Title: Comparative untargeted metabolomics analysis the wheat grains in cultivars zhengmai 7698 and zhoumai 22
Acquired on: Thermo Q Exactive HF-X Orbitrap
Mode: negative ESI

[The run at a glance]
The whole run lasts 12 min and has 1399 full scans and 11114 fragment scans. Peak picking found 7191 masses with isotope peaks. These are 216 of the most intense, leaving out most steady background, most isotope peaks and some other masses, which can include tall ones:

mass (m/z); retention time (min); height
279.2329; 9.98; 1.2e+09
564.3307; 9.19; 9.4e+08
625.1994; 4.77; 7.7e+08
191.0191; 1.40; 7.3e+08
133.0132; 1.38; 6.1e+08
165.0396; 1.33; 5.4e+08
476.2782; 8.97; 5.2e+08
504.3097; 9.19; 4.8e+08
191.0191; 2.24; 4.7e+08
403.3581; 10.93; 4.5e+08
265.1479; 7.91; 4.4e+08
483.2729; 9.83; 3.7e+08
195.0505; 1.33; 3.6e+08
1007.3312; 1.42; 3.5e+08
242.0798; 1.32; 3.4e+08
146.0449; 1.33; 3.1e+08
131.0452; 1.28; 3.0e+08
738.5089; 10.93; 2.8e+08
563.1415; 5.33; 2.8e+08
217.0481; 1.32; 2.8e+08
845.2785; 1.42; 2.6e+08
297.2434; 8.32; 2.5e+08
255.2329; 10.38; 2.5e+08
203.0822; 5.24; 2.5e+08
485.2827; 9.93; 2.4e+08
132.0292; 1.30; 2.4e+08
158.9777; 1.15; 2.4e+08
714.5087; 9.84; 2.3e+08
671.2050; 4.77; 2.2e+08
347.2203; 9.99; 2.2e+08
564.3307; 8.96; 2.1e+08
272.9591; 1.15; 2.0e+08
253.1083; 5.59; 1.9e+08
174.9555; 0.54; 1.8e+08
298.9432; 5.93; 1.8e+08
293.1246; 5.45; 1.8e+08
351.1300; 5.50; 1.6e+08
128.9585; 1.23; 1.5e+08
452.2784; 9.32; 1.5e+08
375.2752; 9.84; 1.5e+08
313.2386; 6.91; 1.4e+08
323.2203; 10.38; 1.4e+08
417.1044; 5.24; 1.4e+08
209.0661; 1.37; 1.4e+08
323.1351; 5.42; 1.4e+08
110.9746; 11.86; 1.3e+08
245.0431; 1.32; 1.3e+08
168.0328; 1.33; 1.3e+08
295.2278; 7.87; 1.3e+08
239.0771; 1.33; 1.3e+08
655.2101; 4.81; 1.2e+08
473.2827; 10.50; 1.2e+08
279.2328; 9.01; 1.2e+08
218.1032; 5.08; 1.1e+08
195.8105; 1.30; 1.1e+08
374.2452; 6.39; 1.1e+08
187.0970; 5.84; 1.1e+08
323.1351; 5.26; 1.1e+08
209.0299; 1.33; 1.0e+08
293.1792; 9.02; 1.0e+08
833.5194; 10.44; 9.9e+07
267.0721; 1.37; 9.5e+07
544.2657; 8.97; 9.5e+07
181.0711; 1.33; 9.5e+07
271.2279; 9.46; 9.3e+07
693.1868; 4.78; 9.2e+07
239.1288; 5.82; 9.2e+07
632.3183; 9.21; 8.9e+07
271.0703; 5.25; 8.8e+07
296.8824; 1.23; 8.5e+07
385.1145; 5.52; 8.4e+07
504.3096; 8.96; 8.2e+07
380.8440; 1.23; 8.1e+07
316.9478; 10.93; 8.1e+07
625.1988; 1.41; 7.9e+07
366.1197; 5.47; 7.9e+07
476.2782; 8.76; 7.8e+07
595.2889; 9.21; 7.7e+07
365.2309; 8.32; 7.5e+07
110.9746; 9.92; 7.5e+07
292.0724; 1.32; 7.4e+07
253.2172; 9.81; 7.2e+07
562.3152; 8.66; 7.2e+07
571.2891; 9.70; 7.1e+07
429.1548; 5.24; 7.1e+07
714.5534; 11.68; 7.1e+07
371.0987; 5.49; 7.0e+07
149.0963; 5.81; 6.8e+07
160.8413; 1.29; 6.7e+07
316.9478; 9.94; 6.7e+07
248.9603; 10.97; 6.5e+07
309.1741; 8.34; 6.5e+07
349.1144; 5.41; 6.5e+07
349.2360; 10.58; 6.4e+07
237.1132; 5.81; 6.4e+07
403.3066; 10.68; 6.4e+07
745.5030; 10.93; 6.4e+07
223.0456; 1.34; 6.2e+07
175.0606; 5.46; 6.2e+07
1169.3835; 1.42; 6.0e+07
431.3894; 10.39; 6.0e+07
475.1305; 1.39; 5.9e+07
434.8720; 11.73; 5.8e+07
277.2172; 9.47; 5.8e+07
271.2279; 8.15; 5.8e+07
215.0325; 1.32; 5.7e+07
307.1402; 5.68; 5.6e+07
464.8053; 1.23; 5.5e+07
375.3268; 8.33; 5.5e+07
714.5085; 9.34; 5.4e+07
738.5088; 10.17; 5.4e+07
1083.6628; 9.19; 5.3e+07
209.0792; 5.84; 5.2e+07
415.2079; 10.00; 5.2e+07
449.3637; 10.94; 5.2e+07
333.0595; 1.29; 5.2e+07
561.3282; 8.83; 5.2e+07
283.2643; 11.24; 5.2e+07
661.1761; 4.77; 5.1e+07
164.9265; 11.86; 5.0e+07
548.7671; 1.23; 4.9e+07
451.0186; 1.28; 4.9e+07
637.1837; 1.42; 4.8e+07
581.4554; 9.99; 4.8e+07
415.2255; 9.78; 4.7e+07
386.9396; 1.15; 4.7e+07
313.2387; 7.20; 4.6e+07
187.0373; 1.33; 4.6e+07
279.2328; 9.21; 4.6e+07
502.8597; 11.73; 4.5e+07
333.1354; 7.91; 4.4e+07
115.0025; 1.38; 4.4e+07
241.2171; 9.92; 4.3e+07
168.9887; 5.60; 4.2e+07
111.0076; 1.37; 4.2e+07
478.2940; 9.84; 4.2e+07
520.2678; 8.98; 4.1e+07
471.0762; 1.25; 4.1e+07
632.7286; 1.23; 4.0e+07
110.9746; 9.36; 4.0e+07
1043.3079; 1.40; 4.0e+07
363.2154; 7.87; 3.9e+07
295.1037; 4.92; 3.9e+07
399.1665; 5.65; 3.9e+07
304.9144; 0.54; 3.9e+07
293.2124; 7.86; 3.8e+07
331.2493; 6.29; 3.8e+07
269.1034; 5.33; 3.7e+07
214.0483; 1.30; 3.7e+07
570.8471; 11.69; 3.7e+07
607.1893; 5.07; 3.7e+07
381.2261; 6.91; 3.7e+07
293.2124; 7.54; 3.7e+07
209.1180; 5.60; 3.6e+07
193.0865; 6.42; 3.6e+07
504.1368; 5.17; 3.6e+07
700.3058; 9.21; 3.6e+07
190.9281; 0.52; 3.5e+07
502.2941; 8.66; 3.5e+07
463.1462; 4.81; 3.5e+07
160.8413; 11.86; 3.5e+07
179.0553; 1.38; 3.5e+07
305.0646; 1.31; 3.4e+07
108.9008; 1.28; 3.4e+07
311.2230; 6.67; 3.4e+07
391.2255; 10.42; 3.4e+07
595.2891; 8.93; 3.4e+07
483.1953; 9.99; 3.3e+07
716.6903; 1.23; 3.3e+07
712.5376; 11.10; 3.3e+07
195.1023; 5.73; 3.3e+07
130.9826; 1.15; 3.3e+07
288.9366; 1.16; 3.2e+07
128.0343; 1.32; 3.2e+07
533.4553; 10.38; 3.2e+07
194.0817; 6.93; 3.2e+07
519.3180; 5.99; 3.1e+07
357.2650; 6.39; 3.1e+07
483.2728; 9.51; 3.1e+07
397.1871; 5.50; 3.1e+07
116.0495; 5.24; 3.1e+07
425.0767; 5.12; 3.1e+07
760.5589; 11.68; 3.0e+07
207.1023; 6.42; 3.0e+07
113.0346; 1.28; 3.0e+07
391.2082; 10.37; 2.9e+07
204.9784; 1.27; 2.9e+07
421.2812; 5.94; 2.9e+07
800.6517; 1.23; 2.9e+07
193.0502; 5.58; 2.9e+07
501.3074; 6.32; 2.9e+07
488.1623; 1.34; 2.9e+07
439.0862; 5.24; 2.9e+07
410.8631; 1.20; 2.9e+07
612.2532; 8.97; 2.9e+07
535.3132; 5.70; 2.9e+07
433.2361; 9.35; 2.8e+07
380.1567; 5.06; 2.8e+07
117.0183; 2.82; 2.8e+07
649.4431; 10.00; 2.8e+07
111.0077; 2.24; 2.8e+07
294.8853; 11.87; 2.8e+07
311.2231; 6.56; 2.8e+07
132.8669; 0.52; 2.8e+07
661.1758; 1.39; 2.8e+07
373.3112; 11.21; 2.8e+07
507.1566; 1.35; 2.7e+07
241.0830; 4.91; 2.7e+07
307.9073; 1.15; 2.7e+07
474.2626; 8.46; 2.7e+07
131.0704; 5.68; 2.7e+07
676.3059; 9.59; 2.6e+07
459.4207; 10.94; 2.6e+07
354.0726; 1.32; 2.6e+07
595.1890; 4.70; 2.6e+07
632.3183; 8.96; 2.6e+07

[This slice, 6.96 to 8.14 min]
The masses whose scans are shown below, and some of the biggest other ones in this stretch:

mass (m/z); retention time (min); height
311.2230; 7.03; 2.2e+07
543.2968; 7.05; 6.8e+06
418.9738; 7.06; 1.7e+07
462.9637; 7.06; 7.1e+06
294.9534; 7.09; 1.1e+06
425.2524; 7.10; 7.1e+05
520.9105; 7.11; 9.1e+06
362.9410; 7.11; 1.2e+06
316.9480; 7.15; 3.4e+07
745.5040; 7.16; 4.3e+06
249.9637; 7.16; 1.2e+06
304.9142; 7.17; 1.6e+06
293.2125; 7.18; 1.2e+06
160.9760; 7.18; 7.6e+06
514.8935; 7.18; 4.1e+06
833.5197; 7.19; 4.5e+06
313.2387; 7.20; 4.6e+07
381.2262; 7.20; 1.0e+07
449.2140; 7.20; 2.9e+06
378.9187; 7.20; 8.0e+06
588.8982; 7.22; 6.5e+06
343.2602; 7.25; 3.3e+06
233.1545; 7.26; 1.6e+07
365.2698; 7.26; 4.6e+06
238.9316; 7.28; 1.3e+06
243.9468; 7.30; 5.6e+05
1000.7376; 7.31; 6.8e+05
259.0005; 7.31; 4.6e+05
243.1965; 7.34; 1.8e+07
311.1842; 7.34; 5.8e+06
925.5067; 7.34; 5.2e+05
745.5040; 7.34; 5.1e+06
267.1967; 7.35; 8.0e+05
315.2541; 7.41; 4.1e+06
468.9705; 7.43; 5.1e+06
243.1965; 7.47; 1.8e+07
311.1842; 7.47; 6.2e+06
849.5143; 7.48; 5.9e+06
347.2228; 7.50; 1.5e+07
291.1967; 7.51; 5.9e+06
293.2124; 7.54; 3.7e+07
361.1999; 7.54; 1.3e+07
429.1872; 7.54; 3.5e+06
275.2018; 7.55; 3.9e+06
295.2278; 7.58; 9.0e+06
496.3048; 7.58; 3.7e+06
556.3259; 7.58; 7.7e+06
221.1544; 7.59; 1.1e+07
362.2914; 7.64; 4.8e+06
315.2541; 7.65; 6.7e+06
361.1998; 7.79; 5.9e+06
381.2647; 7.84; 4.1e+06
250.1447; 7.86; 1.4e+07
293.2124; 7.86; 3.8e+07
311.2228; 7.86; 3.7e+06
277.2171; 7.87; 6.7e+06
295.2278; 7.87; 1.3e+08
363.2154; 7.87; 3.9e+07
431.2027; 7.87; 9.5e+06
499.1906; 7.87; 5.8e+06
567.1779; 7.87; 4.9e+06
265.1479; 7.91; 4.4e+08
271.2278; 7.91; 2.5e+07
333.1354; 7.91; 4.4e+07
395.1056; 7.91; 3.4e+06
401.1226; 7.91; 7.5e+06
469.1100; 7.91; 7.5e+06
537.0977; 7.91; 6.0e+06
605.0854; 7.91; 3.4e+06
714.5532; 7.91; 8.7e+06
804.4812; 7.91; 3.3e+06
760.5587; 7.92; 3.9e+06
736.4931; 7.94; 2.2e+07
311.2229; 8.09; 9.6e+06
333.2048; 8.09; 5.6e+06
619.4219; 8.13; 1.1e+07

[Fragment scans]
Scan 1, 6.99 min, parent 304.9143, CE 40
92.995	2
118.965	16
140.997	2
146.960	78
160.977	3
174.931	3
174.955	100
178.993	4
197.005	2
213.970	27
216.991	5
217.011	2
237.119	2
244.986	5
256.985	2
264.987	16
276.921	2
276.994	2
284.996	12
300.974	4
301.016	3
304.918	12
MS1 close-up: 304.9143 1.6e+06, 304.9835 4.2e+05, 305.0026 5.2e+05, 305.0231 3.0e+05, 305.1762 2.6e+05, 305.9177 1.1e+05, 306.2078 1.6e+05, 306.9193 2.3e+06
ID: Likely inorganic or metal-containing ion. Estimated probability 0.80.

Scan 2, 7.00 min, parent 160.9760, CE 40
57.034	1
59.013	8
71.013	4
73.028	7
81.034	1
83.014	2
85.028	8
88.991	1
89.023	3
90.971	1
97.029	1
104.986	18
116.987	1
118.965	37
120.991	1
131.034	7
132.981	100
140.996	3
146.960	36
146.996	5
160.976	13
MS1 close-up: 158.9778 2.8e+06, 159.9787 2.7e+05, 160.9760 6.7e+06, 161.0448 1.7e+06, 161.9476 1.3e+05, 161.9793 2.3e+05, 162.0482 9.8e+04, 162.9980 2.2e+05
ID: Losses from the precursor: CO to 132.981, C2H2O to 118.965.

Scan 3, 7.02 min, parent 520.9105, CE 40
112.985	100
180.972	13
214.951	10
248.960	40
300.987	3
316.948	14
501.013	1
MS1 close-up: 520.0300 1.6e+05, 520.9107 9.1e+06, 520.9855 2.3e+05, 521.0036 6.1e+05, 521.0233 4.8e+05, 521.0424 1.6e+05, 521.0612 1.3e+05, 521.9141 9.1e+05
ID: Likely inorganic or metal-containing ion. Estimated probability 0.80.

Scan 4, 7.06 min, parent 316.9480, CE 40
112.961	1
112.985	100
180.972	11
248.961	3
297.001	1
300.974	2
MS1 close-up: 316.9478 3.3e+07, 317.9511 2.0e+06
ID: Probably not a sample metabolite as such: salt cluster ion, C5HO6F6Na2-. Estimated probability 0.95.

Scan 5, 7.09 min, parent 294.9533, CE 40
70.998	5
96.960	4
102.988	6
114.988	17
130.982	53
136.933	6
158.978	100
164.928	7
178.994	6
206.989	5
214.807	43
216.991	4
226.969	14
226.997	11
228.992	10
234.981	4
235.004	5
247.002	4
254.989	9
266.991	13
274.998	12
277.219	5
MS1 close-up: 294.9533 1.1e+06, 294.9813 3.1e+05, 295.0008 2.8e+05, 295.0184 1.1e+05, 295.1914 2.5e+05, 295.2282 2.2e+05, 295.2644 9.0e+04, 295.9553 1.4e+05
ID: Likely inorganic or metal-containing ion. Estimated probability 0.80. The spectrum may be mixed.

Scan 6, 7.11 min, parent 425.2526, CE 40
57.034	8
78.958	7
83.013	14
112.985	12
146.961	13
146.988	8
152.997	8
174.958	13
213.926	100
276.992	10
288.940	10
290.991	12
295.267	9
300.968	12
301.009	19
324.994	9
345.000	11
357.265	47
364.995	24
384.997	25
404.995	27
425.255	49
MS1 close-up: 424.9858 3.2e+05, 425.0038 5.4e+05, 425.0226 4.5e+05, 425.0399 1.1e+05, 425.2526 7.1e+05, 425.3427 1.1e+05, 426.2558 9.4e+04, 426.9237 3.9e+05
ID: Unknown. The spectrum may be mixed.

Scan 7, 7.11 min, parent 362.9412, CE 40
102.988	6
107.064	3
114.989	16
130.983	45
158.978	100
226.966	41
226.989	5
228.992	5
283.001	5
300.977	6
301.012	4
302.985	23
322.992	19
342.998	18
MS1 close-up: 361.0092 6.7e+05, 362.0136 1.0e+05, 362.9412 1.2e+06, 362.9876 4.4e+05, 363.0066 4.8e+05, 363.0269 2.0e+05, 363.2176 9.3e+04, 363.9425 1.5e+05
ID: Likely inorganic or metal-containing ion. Estimated probability 0.80. The spectrum may be mixed.

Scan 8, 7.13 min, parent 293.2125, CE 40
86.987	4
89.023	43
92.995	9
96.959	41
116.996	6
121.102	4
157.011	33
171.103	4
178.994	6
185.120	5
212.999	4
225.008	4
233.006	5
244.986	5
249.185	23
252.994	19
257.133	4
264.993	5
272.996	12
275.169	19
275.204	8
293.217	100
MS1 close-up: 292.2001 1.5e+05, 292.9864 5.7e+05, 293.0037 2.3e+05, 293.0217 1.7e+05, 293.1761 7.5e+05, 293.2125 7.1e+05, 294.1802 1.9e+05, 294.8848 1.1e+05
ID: Unknown. The spectrum may be mixed.

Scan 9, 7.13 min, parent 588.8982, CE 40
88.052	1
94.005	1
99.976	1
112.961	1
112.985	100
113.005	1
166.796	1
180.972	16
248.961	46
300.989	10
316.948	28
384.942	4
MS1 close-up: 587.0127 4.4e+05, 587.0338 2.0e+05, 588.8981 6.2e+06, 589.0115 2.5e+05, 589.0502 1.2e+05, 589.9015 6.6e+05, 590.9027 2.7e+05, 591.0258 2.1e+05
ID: Likely inorganic or metal-containing ion. Estimated probability 0.80.

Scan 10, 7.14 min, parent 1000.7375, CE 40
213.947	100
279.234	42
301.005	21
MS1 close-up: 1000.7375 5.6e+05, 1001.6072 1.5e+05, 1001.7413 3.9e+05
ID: Best ion formula, uncertain: C59H103NO9P-. Some main peaks are unassigned, so the spectrum may be mixed.

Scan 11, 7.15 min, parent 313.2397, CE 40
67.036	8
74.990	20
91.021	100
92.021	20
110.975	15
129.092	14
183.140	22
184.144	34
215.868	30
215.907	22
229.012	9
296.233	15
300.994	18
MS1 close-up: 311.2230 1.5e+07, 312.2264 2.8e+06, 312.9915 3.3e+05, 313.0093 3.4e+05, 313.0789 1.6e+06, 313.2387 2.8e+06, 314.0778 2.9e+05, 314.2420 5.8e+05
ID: Best ion formula, uncertain: C18H33O4-. This scan alone may not settle the call. Some main peaks are unassigned, so the spectrum may be mixed.

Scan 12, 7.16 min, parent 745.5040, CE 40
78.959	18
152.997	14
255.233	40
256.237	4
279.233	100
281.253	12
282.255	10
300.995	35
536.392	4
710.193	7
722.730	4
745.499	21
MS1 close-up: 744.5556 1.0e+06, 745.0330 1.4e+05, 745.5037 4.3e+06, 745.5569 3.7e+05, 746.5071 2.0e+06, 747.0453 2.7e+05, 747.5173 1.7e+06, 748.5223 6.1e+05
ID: Composition C40H74O10P-; not identified further.

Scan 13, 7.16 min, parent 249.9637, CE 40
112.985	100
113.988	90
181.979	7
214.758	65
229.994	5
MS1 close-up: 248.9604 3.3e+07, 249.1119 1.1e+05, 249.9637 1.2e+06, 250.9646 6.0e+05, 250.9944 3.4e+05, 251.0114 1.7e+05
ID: Likely inorganic or metal-containing ion. Estimated probability 0.65.

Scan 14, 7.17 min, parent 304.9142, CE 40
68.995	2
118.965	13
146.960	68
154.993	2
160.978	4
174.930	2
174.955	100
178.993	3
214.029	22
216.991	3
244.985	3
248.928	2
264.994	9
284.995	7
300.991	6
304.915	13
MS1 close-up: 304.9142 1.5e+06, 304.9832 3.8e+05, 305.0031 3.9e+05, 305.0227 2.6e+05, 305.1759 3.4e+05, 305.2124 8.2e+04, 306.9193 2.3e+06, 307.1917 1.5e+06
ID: Likely inorganic or metal-containing ion. Estimated probability 0.80.

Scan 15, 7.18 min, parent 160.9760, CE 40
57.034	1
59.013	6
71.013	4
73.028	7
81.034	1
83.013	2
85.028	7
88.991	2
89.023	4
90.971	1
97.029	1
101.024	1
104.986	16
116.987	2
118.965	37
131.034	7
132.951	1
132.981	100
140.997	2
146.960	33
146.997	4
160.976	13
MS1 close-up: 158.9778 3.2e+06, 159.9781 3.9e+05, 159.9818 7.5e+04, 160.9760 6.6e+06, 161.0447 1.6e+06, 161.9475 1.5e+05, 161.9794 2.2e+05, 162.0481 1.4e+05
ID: Losses from the precursor: CO to 132.981, C2H2O to 118.965.

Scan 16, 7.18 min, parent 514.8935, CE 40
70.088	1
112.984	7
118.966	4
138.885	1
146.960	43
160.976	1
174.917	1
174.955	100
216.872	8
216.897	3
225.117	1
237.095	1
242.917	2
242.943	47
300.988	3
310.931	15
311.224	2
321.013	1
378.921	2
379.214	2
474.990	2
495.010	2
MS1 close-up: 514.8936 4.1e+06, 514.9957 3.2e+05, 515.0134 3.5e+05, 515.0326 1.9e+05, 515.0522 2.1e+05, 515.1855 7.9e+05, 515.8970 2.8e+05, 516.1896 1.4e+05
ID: Likely inorganic or metal-containing ion. Estimated probability 0.80.

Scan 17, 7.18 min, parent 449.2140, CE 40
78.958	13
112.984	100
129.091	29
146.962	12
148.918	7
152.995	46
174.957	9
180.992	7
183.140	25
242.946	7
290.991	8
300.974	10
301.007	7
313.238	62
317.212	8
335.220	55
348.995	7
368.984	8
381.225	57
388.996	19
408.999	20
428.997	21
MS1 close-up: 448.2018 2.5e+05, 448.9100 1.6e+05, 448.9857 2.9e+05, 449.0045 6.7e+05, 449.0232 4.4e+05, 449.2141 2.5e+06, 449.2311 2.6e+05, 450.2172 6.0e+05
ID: Best ion formula, uncertain: C22H32F3O6-. Another ion of the same compound would help confirm this. Estimated probability 0.71.
Annotated peaks:
- m/z 112.984 C2F3O2-
- m/z 129.091 C7H13O2-
- m/z 317.212 C17H30FO4-

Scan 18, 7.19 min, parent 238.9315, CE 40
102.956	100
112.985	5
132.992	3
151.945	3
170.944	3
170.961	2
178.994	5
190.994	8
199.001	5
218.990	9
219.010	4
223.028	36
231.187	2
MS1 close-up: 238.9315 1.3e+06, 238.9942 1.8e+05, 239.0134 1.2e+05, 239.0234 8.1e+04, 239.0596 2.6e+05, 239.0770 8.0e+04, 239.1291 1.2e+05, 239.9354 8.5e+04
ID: Probably not a sample metabolite as such: salt cluster ion, C3H3O6ClNa3-. Estimated probability 0.93.

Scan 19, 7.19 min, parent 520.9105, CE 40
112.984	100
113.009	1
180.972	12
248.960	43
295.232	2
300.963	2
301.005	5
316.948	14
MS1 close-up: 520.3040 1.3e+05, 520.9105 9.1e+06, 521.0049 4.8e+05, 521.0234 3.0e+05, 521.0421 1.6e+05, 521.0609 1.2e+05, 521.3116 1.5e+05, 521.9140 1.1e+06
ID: Likely inorganic or metal-containing ion. Estimated probability 0.80.

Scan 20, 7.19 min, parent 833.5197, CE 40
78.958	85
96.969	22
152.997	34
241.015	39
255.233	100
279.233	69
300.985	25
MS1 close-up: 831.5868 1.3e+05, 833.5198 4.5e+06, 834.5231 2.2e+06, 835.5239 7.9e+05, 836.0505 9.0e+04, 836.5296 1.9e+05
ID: Composition C43H78O13P-; not identified further.

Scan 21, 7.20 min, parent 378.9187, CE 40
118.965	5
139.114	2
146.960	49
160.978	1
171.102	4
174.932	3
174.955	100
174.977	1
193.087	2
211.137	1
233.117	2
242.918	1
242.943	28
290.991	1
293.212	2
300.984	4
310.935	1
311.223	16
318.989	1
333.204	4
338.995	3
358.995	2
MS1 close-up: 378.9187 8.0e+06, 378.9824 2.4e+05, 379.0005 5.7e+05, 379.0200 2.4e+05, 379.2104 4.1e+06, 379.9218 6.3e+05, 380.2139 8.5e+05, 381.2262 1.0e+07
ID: Likely inorganic or metal-containing ion. Estimated probability 0.80.

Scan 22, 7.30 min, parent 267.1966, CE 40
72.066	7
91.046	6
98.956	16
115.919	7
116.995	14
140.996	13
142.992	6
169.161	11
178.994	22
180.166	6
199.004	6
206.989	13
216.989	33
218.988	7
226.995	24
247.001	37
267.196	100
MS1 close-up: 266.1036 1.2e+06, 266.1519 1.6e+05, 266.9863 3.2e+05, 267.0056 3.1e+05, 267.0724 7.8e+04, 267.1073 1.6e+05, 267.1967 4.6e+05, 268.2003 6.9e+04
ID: Best ion formula, uncertain: C16H27O3-. This scan alone may not settle the call. The spectrum may be mixed.

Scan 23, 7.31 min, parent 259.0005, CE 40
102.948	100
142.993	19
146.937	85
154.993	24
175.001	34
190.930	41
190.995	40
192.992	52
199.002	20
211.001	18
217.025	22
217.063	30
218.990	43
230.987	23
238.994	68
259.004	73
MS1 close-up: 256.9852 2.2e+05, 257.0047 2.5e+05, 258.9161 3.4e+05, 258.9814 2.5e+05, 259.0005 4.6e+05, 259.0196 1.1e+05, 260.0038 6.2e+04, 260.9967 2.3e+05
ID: Probably not a sample metabolite as such: copper adduct ion, CuC6H11N3O3Na-. Estimated probability 0.67. The spectrum may be mixed.

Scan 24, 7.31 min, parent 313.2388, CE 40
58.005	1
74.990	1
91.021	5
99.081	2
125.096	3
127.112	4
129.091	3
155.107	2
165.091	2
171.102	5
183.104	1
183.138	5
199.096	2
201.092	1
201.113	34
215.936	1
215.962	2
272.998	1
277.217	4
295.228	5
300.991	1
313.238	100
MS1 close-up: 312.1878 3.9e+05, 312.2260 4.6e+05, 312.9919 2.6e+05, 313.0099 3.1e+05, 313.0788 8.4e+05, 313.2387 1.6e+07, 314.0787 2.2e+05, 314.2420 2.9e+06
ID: C18H34O4, seen as [M-H]-: FA 18:1;O2.
Annotated peaks:
- m/z 125.096 C8H13O-
- m/z 127.112 C8H15O-
- m/z 129.091 C7H13O2-
- m/z 155.107 C9H15O2-
- m/z 165.091 C10H13O2-
- m/z 171.102 C9H15O3-
- m/z 183.138 C11H19O2-
- m/z 199.096 C10H15O4-
- m/z 201.113 C10H17O4-
- m/z 313.238 C18H33O4- precursor

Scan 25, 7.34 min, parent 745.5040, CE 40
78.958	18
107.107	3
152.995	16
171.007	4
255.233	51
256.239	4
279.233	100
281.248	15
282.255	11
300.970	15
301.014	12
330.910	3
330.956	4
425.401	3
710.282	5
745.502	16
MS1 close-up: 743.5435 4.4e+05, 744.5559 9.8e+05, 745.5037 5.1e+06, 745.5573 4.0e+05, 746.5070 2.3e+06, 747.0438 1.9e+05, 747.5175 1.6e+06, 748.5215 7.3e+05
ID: phosphatidylglycerol (or its isomer BMP); PG 16:0_18:2; C40H75O10P; [M-H]-. Chain lengths come from the fragments; sn-positions and double-bond positions are open.
Annotated peaks:
- m/z 78.958 O3P-
- m/z 152.995 C3H6O5P-
- m/z 745.502 C40H74O10P- precursor

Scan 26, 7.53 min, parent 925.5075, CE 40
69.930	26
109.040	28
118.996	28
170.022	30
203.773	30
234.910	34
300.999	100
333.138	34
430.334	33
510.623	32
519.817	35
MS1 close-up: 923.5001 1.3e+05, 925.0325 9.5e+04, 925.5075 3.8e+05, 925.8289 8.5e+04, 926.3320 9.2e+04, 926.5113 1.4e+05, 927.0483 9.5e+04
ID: Best ion formula, uncertain: C46H79NaO15P-. Another ion of the same compound would help confirm this.

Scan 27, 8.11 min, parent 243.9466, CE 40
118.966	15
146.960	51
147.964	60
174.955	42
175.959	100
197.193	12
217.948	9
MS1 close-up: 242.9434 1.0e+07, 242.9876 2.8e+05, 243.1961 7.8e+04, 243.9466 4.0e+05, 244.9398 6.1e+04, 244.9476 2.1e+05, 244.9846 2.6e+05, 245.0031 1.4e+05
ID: Likely inorganic or metal-containing ion. Estimated probability 0.80.

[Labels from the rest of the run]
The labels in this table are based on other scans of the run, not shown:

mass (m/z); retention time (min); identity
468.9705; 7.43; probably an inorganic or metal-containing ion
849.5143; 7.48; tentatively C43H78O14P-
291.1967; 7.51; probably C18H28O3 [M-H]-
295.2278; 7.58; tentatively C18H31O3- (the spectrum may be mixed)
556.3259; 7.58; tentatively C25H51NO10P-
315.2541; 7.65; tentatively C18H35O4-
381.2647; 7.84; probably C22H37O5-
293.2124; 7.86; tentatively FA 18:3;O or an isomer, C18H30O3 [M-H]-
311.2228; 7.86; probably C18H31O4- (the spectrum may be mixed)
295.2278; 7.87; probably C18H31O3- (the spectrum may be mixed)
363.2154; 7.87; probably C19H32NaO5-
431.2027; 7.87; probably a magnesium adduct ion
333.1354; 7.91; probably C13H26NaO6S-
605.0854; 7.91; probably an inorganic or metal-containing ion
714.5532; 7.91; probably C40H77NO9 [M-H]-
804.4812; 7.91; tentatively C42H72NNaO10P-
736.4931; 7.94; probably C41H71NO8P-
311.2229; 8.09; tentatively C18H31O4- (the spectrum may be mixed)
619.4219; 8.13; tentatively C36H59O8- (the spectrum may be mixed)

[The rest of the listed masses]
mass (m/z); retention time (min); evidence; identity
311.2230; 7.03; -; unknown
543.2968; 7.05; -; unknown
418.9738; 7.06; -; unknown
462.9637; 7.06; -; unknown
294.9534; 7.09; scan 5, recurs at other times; probably an inorganic or metal-containing ion (perhaps background, or a peak's tail)
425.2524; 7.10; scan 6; unknown
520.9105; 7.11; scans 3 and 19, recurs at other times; probably an inorganic or metal-containing ion (perhaps background, or a peak's tail)
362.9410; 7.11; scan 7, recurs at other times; probably an inorganic or metal-containing ion (perhaps background, or a peak's tail)
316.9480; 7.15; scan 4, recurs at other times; probably a salt cluster ion (perhaps background, or a peak's tail)
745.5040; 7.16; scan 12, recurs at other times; probably C40H74O10P- (perhaps background, or a peak's tail)
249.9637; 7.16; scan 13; probably an inorganic or metal-containing ion
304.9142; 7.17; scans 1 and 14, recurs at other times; probably an inorganic or metal-containing ion (perhaps background, or a peak's tail)
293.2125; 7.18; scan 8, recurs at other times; unknown (perhaps background, or a peak's tail)
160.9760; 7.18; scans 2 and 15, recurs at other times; unknown (perhaps background, or a peak's tail)
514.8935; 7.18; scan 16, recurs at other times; probably an inorganic or metal-containing ion (perhaps background, or a peak's tail)
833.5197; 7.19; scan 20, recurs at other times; probably C43H78O13P- (perhaps background, or a peak's tail)
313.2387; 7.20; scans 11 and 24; putatively FA 18:1;O2, C18H34O4 [M-H]-
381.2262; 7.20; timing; probably [M-H+HCOONa]- of the molecule that gives 313.2387 (putatively FA 18:1;O2)
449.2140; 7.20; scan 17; tentatively C22H32F3O6-
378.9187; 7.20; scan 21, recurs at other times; probably an inorganic or metal-containing ion (perhaps background, or a peak's tail)
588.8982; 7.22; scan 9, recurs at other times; probably an inorganic or metal-containing ion (perhaps background, or a peak's tail)
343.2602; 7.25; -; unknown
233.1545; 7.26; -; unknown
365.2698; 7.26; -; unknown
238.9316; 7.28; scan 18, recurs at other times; probably a salt cluster ion (perhaps background, or a peak's tail)
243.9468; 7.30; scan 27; probably an inorganic or metal-containing ion
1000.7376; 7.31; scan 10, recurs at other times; tentatively C59H103NO9P- (the spectrum may be mixed) (perhaps background, or a peak's tail)
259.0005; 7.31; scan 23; probably a copper adduct ion
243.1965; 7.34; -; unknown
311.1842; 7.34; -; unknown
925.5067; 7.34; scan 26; tentatively C46H79NaO15P-
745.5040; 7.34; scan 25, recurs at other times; PG 16:0_18:2 or its isomer BMP, C40H75O10P [M-H]- (perhaps background, or a peak's tail)
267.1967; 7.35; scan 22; tentatively C16H27O3- (the spectrum may be mixed)
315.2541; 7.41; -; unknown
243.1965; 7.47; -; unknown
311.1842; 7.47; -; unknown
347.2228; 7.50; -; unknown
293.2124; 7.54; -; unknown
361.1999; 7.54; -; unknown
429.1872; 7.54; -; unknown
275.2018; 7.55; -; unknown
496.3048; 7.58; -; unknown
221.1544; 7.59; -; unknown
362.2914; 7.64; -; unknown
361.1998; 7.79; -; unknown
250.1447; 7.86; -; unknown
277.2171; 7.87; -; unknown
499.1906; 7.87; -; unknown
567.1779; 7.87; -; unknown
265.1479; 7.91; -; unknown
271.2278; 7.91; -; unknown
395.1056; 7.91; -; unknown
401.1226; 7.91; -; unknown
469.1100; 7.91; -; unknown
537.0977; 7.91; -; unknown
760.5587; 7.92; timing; probably [M+HCOO]- of the molecule that gives 714.5532 (C40H77NO9)
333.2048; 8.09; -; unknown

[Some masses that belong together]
- At 7.20 min, 2 masses probably come from one molecule, putatively FA 18:1;O2 (C18H34O4): 313.2387 [M-H]- and 381.2262 [M-H+HCOONa]-.
- At 7.91 min, 2 masses probably come from one molecule, C40H77NO9: 714.5532 [M-H]- and 760.5587 [M+HCOO]-.